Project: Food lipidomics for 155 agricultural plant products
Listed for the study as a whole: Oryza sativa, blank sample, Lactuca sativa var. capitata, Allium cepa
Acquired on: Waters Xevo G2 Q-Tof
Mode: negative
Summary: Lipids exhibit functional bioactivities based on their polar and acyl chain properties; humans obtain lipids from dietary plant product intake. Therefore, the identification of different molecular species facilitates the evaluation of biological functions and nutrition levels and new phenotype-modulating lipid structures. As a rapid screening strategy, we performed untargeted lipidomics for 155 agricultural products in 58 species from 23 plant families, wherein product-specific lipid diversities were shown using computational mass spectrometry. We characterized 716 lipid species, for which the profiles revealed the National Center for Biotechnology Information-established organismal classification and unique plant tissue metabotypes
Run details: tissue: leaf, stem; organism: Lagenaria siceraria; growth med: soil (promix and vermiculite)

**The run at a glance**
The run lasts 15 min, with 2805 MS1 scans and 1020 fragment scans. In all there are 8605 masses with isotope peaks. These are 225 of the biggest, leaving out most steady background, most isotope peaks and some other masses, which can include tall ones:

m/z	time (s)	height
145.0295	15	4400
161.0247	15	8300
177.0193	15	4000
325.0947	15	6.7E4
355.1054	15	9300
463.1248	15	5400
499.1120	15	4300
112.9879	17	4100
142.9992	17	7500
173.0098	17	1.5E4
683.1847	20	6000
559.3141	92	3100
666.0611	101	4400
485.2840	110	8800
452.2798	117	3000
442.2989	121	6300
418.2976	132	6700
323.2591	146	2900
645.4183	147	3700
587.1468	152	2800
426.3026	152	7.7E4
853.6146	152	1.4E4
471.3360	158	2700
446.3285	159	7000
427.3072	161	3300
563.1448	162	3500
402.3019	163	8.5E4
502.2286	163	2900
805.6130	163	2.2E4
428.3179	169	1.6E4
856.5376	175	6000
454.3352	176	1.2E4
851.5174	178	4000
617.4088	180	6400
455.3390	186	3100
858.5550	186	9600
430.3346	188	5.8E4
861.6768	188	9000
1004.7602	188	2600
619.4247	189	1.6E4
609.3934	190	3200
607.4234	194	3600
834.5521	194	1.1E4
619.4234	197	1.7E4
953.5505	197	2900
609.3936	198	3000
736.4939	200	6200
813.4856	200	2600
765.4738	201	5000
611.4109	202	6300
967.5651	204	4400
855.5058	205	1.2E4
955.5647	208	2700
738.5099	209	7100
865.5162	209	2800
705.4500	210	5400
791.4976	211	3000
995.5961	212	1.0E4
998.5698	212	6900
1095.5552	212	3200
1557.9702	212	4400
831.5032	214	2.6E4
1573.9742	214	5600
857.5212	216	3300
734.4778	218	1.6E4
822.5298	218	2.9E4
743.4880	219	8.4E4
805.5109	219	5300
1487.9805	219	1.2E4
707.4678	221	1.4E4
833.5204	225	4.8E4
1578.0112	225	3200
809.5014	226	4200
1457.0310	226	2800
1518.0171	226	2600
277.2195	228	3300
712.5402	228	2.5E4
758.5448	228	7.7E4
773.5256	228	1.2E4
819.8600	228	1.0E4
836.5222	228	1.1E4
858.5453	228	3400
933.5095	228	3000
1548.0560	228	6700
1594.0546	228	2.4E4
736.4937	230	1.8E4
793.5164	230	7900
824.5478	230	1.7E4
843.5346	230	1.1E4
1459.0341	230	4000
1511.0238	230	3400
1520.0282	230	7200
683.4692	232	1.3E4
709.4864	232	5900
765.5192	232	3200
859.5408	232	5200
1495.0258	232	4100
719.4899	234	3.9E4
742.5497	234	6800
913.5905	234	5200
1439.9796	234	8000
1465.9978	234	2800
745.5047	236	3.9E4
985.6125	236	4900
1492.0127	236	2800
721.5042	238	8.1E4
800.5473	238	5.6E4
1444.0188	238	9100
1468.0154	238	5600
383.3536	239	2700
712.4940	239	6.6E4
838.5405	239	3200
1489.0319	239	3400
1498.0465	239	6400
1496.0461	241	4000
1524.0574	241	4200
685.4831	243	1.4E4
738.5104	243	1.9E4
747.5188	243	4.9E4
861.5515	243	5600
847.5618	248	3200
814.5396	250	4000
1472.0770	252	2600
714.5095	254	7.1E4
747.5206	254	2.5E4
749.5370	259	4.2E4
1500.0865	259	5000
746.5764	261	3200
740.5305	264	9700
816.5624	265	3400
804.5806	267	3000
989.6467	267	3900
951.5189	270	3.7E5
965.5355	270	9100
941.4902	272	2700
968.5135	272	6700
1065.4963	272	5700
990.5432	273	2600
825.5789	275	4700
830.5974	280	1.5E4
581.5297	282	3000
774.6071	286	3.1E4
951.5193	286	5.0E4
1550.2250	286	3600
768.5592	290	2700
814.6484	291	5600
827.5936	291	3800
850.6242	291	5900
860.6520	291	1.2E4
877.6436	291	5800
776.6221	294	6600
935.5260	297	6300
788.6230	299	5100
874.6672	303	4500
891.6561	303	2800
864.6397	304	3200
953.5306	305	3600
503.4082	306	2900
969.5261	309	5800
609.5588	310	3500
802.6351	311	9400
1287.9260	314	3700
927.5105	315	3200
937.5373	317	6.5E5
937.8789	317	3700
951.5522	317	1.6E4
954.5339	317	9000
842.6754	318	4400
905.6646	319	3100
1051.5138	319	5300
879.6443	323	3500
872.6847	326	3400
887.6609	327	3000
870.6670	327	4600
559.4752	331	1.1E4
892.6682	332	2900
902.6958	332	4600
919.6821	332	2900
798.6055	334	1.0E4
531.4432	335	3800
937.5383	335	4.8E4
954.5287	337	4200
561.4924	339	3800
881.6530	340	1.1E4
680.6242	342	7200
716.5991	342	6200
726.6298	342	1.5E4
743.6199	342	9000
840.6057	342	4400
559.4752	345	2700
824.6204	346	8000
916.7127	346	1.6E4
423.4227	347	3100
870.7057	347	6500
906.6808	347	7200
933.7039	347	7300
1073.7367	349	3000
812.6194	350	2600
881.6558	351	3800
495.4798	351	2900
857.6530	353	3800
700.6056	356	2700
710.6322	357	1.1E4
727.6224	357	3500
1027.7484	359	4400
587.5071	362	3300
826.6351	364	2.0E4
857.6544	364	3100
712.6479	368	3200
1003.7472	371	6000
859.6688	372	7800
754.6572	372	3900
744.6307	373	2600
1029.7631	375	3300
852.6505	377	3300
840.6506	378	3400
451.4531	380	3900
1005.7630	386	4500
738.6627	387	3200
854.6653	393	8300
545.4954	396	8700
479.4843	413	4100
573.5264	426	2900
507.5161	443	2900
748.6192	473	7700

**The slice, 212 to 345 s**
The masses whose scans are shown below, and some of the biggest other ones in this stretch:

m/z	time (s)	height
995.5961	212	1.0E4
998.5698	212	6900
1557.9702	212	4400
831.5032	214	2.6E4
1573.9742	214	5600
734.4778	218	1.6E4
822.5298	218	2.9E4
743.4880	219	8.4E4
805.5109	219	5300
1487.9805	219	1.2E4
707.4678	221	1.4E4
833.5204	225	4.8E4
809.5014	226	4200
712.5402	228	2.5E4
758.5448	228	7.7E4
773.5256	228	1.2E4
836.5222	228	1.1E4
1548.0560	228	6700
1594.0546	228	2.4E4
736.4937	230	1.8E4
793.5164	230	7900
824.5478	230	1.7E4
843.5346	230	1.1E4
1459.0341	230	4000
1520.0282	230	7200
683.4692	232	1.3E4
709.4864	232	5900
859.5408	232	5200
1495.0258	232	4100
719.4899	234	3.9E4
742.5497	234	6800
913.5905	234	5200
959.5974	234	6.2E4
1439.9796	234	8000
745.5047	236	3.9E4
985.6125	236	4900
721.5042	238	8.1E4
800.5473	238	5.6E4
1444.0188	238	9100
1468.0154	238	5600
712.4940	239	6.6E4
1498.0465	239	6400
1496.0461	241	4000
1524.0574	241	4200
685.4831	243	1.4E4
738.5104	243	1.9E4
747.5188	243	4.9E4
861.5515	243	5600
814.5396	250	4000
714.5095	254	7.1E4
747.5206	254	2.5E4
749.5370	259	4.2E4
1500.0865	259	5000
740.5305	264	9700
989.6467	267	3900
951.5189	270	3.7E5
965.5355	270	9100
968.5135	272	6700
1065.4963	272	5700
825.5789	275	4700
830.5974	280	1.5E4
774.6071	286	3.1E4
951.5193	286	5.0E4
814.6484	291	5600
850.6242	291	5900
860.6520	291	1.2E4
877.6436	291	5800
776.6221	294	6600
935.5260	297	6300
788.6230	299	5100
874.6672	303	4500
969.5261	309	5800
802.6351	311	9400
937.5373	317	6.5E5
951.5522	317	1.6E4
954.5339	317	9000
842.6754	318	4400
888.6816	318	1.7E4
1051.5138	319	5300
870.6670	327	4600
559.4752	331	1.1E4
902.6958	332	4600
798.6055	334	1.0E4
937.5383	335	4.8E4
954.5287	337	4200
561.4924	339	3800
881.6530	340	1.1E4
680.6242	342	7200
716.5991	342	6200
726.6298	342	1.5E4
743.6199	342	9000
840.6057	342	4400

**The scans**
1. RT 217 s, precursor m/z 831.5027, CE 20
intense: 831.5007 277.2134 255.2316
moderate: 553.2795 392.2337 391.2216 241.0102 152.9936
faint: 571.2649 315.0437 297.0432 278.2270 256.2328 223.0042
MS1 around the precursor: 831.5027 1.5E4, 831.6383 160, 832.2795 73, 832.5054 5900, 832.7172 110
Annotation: Ion formula C43H76O13P-; adduct and structure open.
Annotated peaks: m/z 241.0102 C6H10O8P-; m/z 255.2316 C16H31O2-; m/z 297.0432 C16H9O6-; m/z 553.2795 C25H46O11P-; m/z 571.2649 C28H44O10P-; m/z 831.5007 C43H76O13P- (precursor)

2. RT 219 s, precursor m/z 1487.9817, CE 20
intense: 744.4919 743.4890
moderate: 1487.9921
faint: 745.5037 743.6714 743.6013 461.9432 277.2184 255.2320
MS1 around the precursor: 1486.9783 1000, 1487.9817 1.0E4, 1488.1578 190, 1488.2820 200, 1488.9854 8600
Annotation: Ion formula C80H145O20P2-; adduct and structure open. This ion alone may not settle the call. Much of the strong signal is not assigned to this ion.

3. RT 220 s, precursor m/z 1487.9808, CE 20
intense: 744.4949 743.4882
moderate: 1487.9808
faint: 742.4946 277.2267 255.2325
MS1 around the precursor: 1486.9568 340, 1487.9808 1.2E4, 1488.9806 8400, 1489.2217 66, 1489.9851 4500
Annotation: Best ion formula, uncertain: C80H145O20P2-. This ion alone may not settle the call. Much of the strong signal is not assigned to this ion.

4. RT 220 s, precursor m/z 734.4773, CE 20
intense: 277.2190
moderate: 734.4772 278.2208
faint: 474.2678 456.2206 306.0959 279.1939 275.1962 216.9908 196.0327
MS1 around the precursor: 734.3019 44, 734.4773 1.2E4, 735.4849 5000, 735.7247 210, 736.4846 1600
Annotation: Likely the lipid PE 36:6 (C41H70NO8P, [M-H]-).
Annotated peaks: m/z 277.2190 C18H29O2-; m/z 734.4772 C41H69NO8P- (precursor)

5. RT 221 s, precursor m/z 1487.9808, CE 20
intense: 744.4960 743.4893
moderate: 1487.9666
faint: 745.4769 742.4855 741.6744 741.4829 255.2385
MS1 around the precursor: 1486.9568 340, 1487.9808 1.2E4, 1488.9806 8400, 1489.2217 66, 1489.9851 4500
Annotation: Ion formula C80H145O20P2-; adduct and structure open. This ion alone may not settle the call. Much of the strong signal is not assigned to this ion.

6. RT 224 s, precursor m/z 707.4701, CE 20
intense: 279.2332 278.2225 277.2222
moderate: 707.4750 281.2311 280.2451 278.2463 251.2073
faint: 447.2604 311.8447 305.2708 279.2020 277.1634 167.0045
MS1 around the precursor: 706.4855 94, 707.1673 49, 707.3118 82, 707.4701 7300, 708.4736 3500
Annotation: Ion formula C40H68O8P-; adduct and structure open. Likely class: Glycerophospholipids. This scan alone may not settle the call.
Annotated peaks: m/z 279.2332 C18H31O2-

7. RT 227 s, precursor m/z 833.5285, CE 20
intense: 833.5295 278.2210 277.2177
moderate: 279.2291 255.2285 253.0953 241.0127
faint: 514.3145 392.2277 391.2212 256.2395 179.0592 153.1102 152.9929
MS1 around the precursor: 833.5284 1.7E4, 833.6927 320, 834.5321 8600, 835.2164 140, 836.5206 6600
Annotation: Ion C43H78O13P-, likely [M-H]- of C43H79O13P; structure open. Likely class: Glycerophospholipids. This scan alone may not settle the call.
Annotated peaks: m/z 253.0953 C9H17O8-; m/z 277.2177 C18H29O2-

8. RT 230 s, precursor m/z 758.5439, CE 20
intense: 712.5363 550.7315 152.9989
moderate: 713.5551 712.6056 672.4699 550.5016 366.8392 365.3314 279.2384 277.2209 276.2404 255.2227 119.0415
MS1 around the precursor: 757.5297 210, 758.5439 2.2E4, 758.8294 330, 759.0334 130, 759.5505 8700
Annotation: Ion formula C41H76NO11-; adduct and structure open. This scan alone may not settle the call. Much of the strong signal is not assigned to this ion.

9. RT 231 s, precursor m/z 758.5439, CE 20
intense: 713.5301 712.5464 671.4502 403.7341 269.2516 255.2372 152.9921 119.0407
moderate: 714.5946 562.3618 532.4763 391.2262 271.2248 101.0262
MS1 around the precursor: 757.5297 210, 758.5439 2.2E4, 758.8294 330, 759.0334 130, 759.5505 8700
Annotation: Ion formula C41H76NO11-; adduct and structure open. This scan alone may not settle the call.

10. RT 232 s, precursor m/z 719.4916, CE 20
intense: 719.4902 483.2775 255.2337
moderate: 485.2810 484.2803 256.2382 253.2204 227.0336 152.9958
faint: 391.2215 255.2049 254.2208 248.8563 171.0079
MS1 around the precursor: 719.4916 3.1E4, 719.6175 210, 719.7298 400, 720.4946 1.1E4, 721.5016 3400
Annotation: The fragments point to phosphatidylglycerol (or its isomer BMP): PG 16:0_16:1, C38H73O10P, [M-H]-.
Annotated peaks: m/z 152.9958 C3H6O5P-; m/z 253.2204 C16H29O2-; m/z 255.2337 C16H31O2-; m/z 483.2775 C22H44O9P-; m/z 719.4902 C38H72O10P- (precursor)

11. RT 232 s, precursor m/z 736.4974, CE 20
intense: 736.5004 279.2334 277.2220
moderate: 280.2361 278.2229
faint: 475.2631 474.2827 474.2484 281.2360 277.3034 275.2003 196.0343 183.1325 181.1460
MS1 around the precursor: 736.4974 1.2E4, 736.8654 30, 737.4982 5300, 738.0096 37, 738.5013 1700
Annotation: Ion C41H71NO8P-, likely [M-H]- of C41H72NO8P; structure open.

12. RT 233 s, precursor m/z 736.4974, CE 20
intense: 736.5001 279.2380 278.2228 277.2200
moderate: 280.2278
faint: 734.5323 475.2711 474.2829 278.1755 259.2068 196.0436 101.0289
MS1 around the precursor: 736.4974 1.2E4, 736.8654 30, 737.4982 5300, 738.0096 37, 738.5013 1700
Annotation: Ion formula C41H71NO8P-; adduct and structure open.

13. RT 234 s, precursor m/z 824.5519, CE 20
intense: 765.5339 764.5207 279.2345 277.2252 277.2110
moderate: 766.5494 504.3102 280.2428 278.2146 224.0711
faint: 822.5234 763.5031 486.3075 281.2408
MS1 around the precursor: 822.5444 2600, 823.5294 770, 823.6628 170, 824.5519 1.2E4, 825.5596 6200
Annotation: Likely the lipid PE 38:5 (C43H76NO8P, [M+CH3COO]-). This scan alone may not settle the call.
Annotated peaks: m/z 279.2345 C18H31O2-; m/z 504.3102 C25H47NO7P-; m/z 764.5207 C43H75NO8P- loss of C2H4O2

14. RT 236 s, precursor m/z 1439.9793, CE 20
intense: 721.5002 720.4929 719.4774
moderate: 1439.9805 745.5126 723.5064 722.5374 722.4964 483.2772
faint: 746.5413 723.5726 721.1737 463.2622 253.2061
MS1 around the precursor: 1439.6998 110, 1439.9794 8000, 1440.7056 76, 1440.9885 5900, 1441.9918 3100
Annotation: Comes out with scan 10, and the two masses fit one molecule, C38H73O10P, as [M-H]- there and [2M-H]- here. The ion is then C76H145O20P2-.

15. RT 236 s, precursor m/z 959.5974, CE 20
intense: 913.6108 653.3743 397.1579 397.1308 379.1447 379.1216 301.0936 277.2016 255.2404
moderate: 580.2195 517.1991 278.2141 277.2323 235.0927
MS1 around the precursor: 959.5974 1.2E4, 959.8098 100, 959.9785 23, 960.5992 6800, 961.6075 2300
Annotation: Best ion formula, uncertain: C50H88O15P-. This scan alone may not settle the call.
Annotated peaks: m/z 277.2016 C14H29O5-; m/z 301.0936 C13H17O8-

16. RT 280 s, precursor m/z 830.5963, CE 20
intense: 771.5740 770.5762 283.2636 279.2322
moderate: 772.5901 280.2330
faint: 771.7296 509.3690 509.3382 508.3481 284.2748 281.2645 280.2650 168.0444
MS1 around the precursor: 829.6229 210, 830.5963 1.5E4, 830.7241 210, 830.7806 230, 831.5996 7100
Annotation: PC 18:0_18:2, C44H84NO8P, [M+HCOO]-; phosphatidylcholine by its class-specific fragments.
Annotated peaks: m/z 279.2322 C18H31O2-; m/z 283.2636 C18H35O2-

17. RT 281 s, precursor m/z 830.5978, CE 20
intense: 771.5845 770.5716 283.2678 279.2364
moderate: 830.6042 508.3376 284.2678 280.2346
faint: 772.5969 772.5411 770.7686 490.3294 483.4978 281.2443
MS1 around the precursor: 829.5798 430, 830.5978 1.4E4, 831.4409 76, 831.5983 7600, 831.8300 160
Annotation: The fragments point to phosphatidylcholine: PC 18:0_18:2, C44H84NO8P, [M+HCOO]-.
Annotated peaks: m/z 279.2364 C18H31O2-; m/z 283.2678 C18H35O2-; m/z 508.3376 C25H51NO7P-; m/z 770.5716 C43H81NO8P- loss of C2H4O2; m/z 771.5845 C44H84O8P- loss of CHNO2

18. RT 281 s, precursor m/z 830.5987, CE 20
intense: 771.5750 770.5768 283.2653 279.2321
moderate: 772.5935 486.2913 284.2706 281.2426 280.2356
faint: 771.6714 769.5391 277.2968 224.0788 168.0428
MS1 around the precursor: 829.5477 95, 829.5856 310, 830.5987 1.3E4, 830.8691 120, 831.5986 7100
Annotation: Fragments are those of a phosphatidylcholine. Mass fits PC 18:0_18:2, C44H84NO8P, as [M+HCOO]-.
Annotated peaks: m/z 279.2321 C18H31O2-; m/z 283.2653 C18H35O2-

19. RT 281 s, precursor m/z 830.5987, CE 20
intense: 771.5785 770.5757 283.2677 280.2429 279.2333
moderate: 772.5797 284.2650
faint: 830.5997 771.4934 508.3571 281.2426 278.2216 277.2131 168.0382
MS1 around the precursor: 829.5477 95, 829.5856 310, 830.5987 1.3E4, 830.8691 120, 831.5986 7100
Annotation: The fragments point to phosphatidylcholine: PC 18:0_18:2, C44H84NO8P, [M+HCOO]-.
Annotated peaks: m/z 279.2333 C18H31O2-; m/z 283.2677 C18H35O2-; m/z 508.3571 C29H51NO4P-; m/z 830.5997 C45H85NO10P- (precursor)

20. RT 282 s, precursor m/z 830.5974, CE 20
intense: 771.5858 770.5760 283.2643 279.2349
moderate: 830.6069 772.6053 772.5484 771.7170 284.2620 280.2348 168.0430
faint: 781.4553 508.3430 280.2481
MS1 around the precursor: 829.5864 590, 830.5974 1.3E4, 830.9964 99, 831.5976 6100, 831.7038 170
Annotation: The fragments point to phosphatidylcholine: PC 18:0_18:2, C44H84NO8P, [M+HCOO]-.
Annotated peaks: m/z 168.0430 C4H11NO4P-; m/z 279.2349 C18H31O2-; m/z 283.2643 C18H35O2-; m/z 284.2620 C17H34NO2-; m/z 508.3430 C25H51NO7P-; m/z 771.5858 C44H84O8P- loss of CHNO2; m/z 772.5484 C42H79NO9P- loss of C3H6O

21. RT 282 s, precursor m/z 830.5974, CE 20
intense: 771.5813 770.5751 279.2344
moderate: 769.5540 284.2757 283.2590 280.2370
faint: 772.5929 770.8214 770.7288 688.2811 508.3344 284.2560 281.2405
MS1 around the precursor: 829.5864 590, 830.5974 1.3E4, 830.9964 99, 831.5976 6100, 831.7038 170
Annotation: Ion C45H85NO10P-, likely [M+HCOO]- of C44H84NO8P; structure open.
Annotated peaks: m/z 279.2344 C18H31O2-; m/z 770.5751 C43H81NO8P- loss of C2H4O2

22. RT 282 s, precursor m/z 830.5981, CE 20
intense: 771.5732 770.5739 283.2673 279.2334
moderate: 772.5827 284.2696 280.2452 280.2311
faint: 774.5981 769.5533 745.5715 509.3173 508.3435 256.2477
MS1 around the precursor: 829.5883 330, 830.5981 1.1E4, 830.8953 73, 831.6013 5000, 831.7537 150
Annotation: [M+HCOO]- of PC 18:0_18:2, C44H84NO8P (rule-based lipid annotation).
Annotated peaks: m/z 279.2334 C18H31O2-; m/z 280.2311 C17H30NO2-; m/z 283.2673 C18H35O2-; m/z 770.5739 C43H81NO8P- loss of C2H4O2; m/z 772.5827 C43H83NO8P- loss of C2H2O2

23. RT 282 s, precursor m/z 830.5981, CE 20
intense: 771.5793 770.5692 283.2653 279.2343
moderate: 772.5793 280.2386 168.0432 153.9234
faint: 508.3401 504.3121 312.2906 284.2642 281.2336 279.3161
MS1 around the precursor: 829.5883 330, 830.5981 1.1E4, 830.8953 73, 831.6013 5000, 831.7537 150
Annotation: Level 3: PC 18:0_18:2 | C44H84NO8P | [M+HCOO]-. Double-bond positions are not determined.
Annotated peaks: m/z 168.0432 C4H11NO4P-; m/z 279.2343 C18H31O2-; m/z 283.2653 C18H35O2-; m/z 312.2906 C19H38NO2-; m/z 508.3401 C25H51NO7P-; m/z 770.5692 C43H81NO8P- loss of C2H4O2; m/z 772.5793 C43H83NO8P- loss of C2H2O2

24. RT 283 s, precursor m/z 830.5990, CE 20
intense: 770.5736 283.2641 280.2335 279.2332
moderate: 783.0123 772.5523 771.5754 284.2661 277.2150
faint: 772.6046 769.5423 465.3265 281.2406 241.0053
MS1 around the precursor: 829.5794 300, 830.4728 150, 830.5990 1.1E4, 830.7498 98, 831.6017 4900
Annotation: phosphatidylcholine; PC 18:0_18:2; C44H84NO8P; [M+HCOO]-.
Annotated peaks: m/z 277.2150 C18H29O2-; m/z 279.2332 C18H31O2-; m/z 283.2641 C18H35O2-; m/z 770.5736 C43H81NO8P- loss of C2H4O2; m/z 772.5523 C42H79NO9P- loss of C3H6O

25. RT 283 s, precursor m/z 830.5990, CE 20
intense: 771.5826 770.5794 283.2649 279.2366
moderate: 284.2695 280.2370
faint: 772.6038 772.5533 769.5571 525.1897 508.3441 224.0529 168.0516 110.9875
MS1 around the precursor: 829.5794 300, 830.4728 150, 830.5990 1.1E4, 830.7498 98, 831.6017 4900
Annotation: Level 3: PC 18:0_18:2 | C44H84NO8P | [M+HCOO]-.
Annotated peaks: m/z 283.2649 C18H35O2-

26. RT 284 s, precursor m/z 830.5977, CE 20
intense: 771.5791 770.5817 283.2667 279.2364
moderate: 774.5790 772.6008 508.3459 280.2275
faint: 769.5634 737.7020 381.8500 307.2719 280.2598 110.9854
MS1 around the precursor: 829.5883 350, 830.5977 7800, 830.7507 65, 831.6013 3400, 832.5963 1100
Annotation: Lipid: PC 18:0_18:2 (C44H84NO8P, [M+HCOO]-).
Annotated peaks: m/z 279.2364 C18H31O2-; m/z 280.2275 C17H30NO2-; m/z 283.2667 C18H35O2-

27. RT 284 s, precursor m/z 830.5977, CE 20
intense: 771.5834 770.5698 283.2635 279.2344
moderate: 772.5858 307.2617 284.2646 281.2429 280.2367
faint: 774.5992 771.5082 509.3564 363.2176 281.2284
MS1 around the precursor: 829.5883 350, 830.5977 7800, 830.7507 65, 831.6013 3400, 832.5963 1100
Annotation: Level 3: PC 18:0_18:2 | C44H84NO8P | [M+HCOO]-.
Annotated peaks: m/z 279.2344 C18H31O2-; m/z 283.2635 C18H35O2-; m/z 307.2617 C20H35O2-; m/z 770.5698 C43H81NO8P- loss of C2H4O2; m/z 771.5834 C44H84O8P- loss of CHNO2; m/z 772.5858 C43H83NO8P- loss of C2H2O2

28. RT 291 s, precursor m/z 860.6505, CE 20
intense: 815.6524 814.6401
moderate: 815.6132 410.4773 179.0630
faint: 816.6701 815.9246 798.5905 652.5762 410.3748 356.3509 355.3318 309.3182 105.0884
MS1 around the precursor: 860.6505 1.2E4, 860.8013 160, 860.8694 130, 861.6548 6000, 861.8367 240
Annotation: Ion formula C47H90NO12-; adduct and structure open. Likely class: Sphingolipids.
Annotated peaks: m/z 410.4773 C28H60N-; m/z 814.6401 C46H88NO10- loss of CH2O2

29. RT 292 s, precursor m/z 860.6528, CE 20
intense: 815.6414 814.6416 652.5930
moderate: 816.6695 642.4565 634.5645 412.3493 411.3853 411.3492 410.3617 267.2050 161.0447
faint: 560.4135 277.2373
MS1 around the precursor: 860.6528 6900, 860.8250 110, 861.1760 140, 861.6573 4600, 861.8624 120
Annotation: Ion formula C47H90NO12-; adduct and structure open. Likely class: Sphingolipids.
Annotated peaks: m/z 161.0447 C6H9O5-; m/z 277.2373 C15H33O4-; m/z 410.3617 C25H48NO3-; m/z 411.3492 C25H47O4-; m/z 411.3853 C26H51O3-; m/z 634.5645 C36H76NO7-; m/z 642.4565 C35H64NO9-; m/z 652.5930 C40H78NO5-; m/z 814.6416 C46H88NO10- loss of CH2O2

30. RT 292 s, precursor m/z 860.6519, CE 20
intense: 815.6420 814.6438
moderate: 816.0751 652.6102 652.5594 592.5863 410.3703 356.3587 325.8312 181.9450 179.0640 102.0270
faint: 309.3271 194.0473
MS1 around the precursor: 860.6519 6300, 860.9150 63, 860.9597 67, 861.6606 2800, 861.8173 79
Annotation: Ion formula C47H90NO12-; adduct and structure open. Likely class: Sphingolipids.
Annotated peaks: m/z 194.0473 C9H8NO4-; m/z 652.5594 C39H74NO6-; m/z 652.6102 C44H78NO2-; m/z 814.6438 C46H88NO10- loss of CH2O2

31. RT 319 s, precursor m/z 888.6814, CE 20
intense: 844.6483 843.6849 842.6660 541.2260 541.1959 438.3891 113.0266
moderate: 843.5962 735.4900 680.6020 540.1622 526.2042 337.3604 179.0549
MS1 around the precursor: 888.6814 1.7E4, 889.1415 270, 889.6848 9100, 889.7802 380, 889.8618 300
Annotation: Ion formula C49H94NO12-; adduct and structure open.
Annotated peaks: m/z 179.0549 C6H11O6-; m/z 842.6660 C48H92NO10- loss of CH2O2; m/z 844.6483 C47H90NO11- loss of C2H4O

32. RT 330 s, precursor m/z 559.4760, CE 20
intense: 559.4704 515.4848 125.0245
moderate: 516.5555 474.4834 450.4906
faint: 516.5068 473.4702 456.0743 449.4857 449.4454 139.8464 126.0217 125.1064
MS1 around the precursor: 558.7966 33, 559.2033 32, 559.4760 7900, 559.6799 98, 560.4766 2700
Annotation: Ion C36H63O4-, likely [M-H]- of C36H64O4; structure open.
Chance of each structure for C36H64O4 [M-H]-: CCCCCCCCCCCCCCCCCCCCCCCCCCCCCC(=O)c1c(O)cc(O)cc1O (in silico): 12%; none of these: 88%
Annotated peaks: m/z 125.0245 C6H5O3-; m/z 515.4848 C35H63O2- loss of CO2; m/z 559.4704 C36H63O4- (precursor)

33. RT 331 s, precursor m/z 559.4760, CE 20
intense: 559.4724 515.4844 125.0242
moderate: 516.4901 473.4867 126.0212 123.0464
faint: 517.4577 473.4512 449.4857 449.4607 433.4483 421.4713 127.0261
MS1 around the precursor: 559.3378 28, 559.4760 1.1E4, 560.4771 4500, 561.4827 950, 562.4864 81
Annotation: Ion C36H63O4-, likely [M-H]- of C36H64O4; structure open.
Chance of each structure for C36H64O4 [M-H]-: CCCCCCCCCCCCCCCCCCCCCCCCCCCCCC(=O)c1c(O)cc(O)cc1O (in silico): 12%; none of these: 88%
Annotated peaks: m/z 123.0464 C7H7O2-; m/z 125.0242 C6H5O3-; m/z 515.4844 C35H63O2- loss of CO2; m/z 517.4577 C34H61O3- loss of C2H2O; m/z 559.4724 C36H63O4- (precursor)

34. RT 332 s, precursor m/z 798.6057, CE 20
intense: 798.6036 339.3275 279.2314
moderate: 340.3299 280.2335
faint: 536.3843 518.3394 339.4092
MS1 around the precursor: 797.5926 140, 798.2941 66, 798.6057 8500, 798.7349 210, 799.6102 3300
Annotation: Ion C45H85NO8P-, likely [M-H]- of C45H86NO8P; structure open. Likely class: Glycerophospholipids.
Annotated peaks: m/z 279.2314 C18H31O2-; m/z 339.3275 C22H43O2-; m/z 536.3843 C31H55NO4P-; m/z 798.6036 C45H85NO8P- (precursor)

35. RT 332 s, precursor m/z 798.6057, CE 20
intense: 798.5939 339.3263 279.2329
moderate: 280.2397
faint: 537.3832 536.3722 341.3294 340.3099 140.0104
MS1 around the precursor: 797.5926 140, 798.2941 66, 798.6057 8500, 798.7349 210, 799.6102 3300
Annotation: [M-H]- of PE 18:2_22:0, C45H86NO8P (rule-based lipid annotation). Double-bond positions are not determined.
Annotated peaks: m/z 279.2329 C18H31O2-; m/z 339.3263 C22H43O2-; m/z 536.3722 C27H55NO7P-; m/z 798.5939 C45H85NO8P- (precursor)

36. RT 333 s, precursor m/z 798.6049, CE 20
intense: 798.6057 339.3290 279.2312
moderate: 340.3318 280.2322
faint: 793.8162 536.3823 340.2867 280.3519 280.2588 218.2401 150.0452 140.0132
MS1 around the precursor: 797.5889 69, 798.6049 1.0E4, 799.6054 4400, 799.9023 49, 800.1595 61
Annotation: [M-H]- of PE 18:2_22:0, C45H86NO8P (rule-based lipid annotation).
Annotated peaks: m/z 279.2312 C18H31O2-; m/z 339.3290 C22H43O2-; m/z 798.6057 C45H85NO8P- (precursor)

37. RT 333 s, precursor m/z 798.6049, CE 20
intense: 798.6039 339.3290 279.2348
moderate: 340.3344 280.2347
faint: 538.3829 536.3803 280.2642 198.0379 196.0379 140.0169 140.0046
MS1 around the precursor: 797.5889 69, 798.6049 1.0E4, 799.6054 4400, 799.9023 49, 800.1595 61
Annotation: The fragments point to phosphatidylethanolamine: PE 18:2_22:0, C45H86NO8P, [M-H]-. Double-bond positions are not determined.
Annotated peaks: m/z 279.2348 C18H31O2-; m/z 339.3290 C22H43O2-; m/z 798.6039 C45H85NO8P- (precursor)

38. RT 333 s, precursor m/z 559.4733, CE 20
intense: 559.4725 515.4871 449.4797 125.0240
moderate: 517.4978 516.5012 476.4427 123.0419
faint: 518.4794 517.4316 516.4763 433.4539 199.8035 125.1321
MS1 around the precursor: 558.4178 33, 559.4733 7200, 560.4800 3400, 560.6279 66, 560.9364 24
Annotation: Ion C36H63O4-, likely [M-H]- of C36H64O4; structure open.
Chance of each structure for C36H64O4 [M-H]-: CCCCCCCCCCCCCCCCCCCCCCCCCCCCCC(=O)c1c(O)cc(O)cc1O (in silico): 21%; none of these: 79%
Annotated peaks: m/z 125.0240 C6H5O3-; m/z 515.4871 C35H63O2- loss of CO2; m/z 517.4316 C33H57O4- loss of C3H6; m/z 559.4725 C36H63O4- (precursor)

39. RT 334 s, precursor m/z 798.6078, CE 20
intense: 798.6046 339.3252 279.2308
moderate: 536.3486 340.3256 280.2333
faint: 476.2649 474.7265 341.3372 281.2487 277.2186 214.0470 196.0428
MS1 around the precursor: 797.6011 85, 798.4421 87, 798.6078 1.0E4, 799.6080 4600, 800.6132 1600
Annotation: Ion C45H85NO8P-, likely [M-H]- of C45H86NO8P; structure open. Likely class: Glycerophospholipids.
Annotated peaks: m/z 279.2308 C18H31O2-; m/z 339.3252 C22H43O2-; m/z 798.6046 C45H85NO8P- (precursor)

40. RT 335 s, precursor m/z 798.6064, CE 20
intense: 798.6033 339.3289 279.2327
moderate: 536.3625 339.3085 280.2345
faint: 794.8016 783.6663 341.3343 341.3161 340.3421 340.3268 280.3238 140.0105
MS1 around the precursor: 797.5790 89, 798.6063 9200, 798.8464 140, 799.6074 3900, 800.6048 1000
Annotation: Fragments are those of a phosphatidylethanolamine. Mass fits PE 18:2_22:0, C45H86NO8P, as [M-H]-.
Annotated peaks: m/z 279.2327 C18H31O2-; m/z 339.3085 C25H39-; m/z 339.3289 C22H43O2-; m/z 798.6033 C45H85NO8P- (precursor)

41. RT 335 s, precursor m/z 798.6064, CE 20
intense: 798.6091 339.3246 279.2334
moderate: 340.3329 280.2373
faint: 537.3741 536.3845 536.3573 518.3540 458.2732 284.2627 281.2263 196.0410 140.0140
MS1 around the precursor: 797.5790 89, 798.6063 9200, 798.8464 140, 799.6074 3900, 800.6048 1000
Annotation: Lipid: PE 18:2_22:0 (C45H86NO8P, [M-H]-).
Annotated peaks: m/z 279.2334 C18H31O2-; m/z 339.3246 C22H43O2-; m/z 536.3845 C31H55NO4P-; m/z 798.6091 C45H85NO8P- (precursor)

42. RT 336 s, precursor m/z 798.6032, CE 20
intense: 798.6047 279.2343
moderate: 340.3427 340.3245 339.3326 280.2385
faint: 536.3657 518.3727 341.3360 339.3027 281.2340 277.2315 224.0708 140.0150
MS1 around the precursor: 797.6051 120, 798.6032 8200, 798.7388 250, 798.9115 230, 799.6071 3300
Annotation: Ion C45H85NO8P-, likely [M-H]- of C45H86NO8P; structure open. Likely class: Glycerophospholipids.
Annotated peaks: m/z 279.2343 C18H31O2-; m/z 340.3245 C21H42NO2-

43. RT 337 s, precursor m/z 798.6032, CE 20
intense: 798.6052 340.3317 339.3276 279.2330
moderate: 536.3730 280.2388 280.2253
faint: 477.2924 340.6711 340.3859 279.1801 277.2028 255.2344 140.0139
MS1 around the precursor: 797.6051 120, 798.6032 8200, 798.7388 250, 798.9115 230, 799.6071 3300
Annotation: The fragments point to phosphatidylethanolamine: PE 18:2_22:0, C45H86NO8P, [M-H]-.
Annotated peaks: m/z 279.2330 C18H31O2-; m/z 339.3276 C22H43O2-; m/z 536.3730 C27H55NO7P-; m/z 798.6052 C45H85NO8P- (precursor)

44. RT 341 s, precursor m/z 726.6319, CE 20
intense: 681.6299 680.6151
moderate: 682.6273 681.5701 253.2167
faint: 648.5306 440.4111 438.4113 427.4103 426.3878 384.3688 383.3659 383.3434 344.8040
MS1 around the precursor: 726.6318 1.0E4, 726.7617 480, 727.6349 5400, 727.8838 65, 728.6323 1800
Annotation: Ion formula C43H84NO7-; adduct and structure open. Likely class: Sphingolipids.
Annotated peaks: m/z 253.2167 C16H29O2-; m/z 680.6151 C42H82NO5- loss of CH2O2; m/z 681.5701 C41H77O7- loss of C2H7N

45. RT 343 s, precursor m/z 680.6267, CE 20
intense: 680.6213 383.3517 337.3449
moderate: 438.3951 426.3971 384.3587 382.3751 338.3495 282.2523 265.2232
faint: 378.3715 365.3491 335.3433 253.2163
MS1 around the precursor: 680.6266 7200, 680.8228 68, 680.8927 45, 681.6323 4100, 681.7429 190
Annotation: Comes out with scan 44, and the two masses fit one molecule, C42H83NO5, as [M+HCOO]- there and [M-H]- here. That would make the ion C42H82NO5-.
Annotated peaks: m/z 253.2163 C16H29O2-; m/z 337.3449 C23H45O-; m/z 378.3715 C25H48NO-; m/z 383.3517 C24H47O3-; m/z 426.3971 C26H52NO3-; m/z 438.3951 C27H52NO3-; m/z 680.6213 C42H82NO5- (precursor)

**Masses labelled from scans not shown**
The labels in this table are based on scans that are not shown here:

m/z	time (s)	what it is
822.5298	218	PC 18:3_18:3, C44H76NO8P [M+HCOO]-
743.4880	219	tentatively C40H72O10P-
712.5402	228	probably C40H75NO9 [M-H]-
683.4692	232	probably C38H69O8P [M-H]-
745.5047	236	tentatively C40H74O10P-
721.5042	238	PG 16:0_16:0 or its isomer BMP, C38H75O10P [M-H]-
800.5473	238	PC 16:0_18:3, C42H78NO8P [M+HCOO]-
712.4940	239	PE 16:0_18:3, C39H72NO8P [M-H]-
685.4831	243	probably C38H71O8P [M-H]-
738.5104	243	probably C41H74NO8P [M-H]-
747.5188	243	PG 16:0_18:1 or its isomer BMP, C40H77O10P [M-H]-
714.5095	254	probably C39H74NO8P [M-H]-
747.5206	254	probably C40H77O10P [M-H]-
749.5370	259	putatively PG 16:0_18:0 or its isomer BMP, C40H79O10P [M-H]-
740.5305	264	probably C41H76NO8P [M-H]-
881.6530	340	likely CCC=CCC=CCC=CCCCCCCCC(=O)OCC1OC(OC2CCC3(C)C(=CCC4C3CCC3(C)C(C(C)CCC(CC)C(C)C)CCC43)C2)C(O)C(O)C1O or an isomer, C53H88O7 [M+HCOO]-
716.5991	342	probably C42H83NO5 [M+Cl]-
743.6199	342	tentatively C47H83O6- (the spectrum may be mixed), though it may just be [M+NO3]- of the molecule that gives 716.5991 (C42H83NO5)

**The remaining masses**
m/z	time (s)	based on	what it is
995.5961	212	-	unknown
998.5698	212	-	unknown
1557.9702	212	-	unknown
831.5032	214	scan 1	C43H76O13P-
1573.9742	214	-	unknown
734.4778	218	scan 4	likely PE 36:6, C41H70NO8P [M-H]-
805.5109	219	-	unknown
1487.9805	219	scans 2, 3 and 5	probably C80H145O20P2- (the spectrum may be mixed)
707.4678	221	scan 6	probably C40H68O8P-
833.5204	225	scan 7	probably C43H79O13P [M-H]-
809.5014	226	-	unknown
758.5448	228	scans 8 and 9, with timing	probably [M+HCOO]- of the molecule that gives 712.5402 (C40H75NO9)
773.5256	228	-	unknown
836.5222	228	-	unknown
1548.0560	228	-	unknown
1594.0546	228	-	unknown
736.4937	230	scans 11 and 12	probably C41H72NO8P [M-H]-
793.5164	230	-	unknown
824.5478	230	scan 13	likely PE 38:5, C43H76NO8P [M+CH3COO]-
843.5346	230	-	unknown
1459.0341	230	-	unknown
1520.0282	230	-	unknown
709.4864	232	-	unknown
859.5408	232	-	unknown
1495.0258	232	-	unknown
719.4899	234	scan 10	PG 16:0_16:1 or its isomer BMP, C38H73O10P [M-H]-
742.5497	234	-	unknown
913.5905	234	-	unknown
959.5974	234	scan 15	tentatively C50H88O15P-
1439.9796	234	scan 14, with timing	probably [2M-H]- of the molecule that gives 719.4899 (PG 16:0_16:1 or its isomer BMP)
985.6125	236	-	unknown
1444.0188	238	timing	probably [2M-H]- of the molecule that gives 721.5042 (PG 16:0_16:0 or its isomer BMP)
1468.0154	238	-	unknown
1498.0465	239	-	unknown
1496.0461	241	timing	probably [2M-H]- of the molecule that gives 747.5188 (PG 16:0_18:1 or its isomer BMP)
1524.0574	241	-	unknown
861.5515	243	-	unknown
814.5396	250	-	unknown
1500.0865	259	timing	probably [2M-H]- of the molecule that gives 749.5370 (putatively PG 16:0_18:0 or its isomer BMP)
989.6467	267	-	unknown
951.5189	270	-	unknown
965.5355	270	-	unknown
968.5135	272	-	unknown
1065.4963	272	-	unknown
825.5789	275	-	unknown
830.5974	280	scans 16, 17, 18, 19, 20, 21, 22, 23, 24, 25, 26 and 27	PC 18:0_18:2, C44H84NO8P [M+HCOO]-
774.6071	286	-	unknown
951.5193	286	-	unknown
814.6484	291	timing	probably [M-H]- of the molecule that gives 860.6520 (C46H89NO10)
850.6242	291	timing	probably [M+Cl]- of the molecule that gives 860.6520 (C46H89NO10)
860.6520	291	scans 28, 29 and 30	C47H90NO12-, which with 814.6484, 850.6242 and 877.6436 fits [M+HCOO]- of C46H89NO10
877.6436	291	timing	probably [M+NO3]- of the molecule that gives 860.6520 (C46H89NO10)
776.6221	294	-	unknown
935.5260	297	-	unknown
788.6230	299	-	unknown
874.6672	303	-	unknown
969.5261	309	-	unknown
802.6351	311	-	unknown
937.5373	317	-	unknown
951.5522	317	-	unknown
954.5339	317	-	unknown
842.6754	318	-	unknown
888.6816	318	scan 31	C49H94NO12-
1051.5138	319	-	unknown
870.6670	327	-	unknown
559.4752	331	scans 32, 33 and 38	probably C36H64O4 [M-H]-
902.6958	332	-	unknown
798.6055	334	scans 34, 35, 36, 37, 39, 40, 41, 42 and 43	PE 18:2_22:0, C45H86NO8P [M-H]-
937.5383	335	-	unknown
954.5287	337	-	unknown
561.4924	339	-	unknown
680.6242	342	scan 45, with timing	probably [M-H]- of the molecule that gives 716.5991 (C42H83NO5)
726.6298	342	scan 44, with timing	probably [M+HCOO]- of the molecule that gives 716.5991 (C42H83NO5)
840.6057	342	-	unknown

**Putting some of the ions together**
- At 228 s, 2 masses probably come from one molecule, C40H75NO9: 712.5402 [M-H]- and 758.5448 [M+HCOO]-.
- At 234 s, 2 masses probably come from one molecule, PG 16:0_16:1 or its isomer BMP (C38H73O10P): 719.4899 [M-H]- and 1439.9796 [2M-H]-.
- At 238 s, 2 masses probably come from one molecule, PG 16:0_16:0 or its isomer BMP (C38H75O10P): 721.5042 [M-H]- and 1444.0188 [2M-H]-.
- At 243 s, 2 masses probably come from one molecule, PG 16:0_18:1 or its isomer BMP (C40H77O10P): 747.5188 [M-H]- and 1496.0461 [2M-H]-.
- At 259 s, 2 masses probably come from one molecule, putatively PG 16:0_18:0 or its isomer BMP (C40H79O10P): 749.5370 [M-H]- and 1500.0865 [2M-H]-.
- At 291 s, 4 masses probably come from one molecule, C46H89NO10: 860.6520 [M+HCOO]-, 814.6484 [M-H]-, 850.6242 [M+Cl]- and 877.6436 [M+NO3]-.
- At 342 s, 3 masses probably come from one molecule, C42H83NO5: 716.5991 [M+Cl]-, 680.6242 [M-H]- and 726.6298 [M+HCOO]-.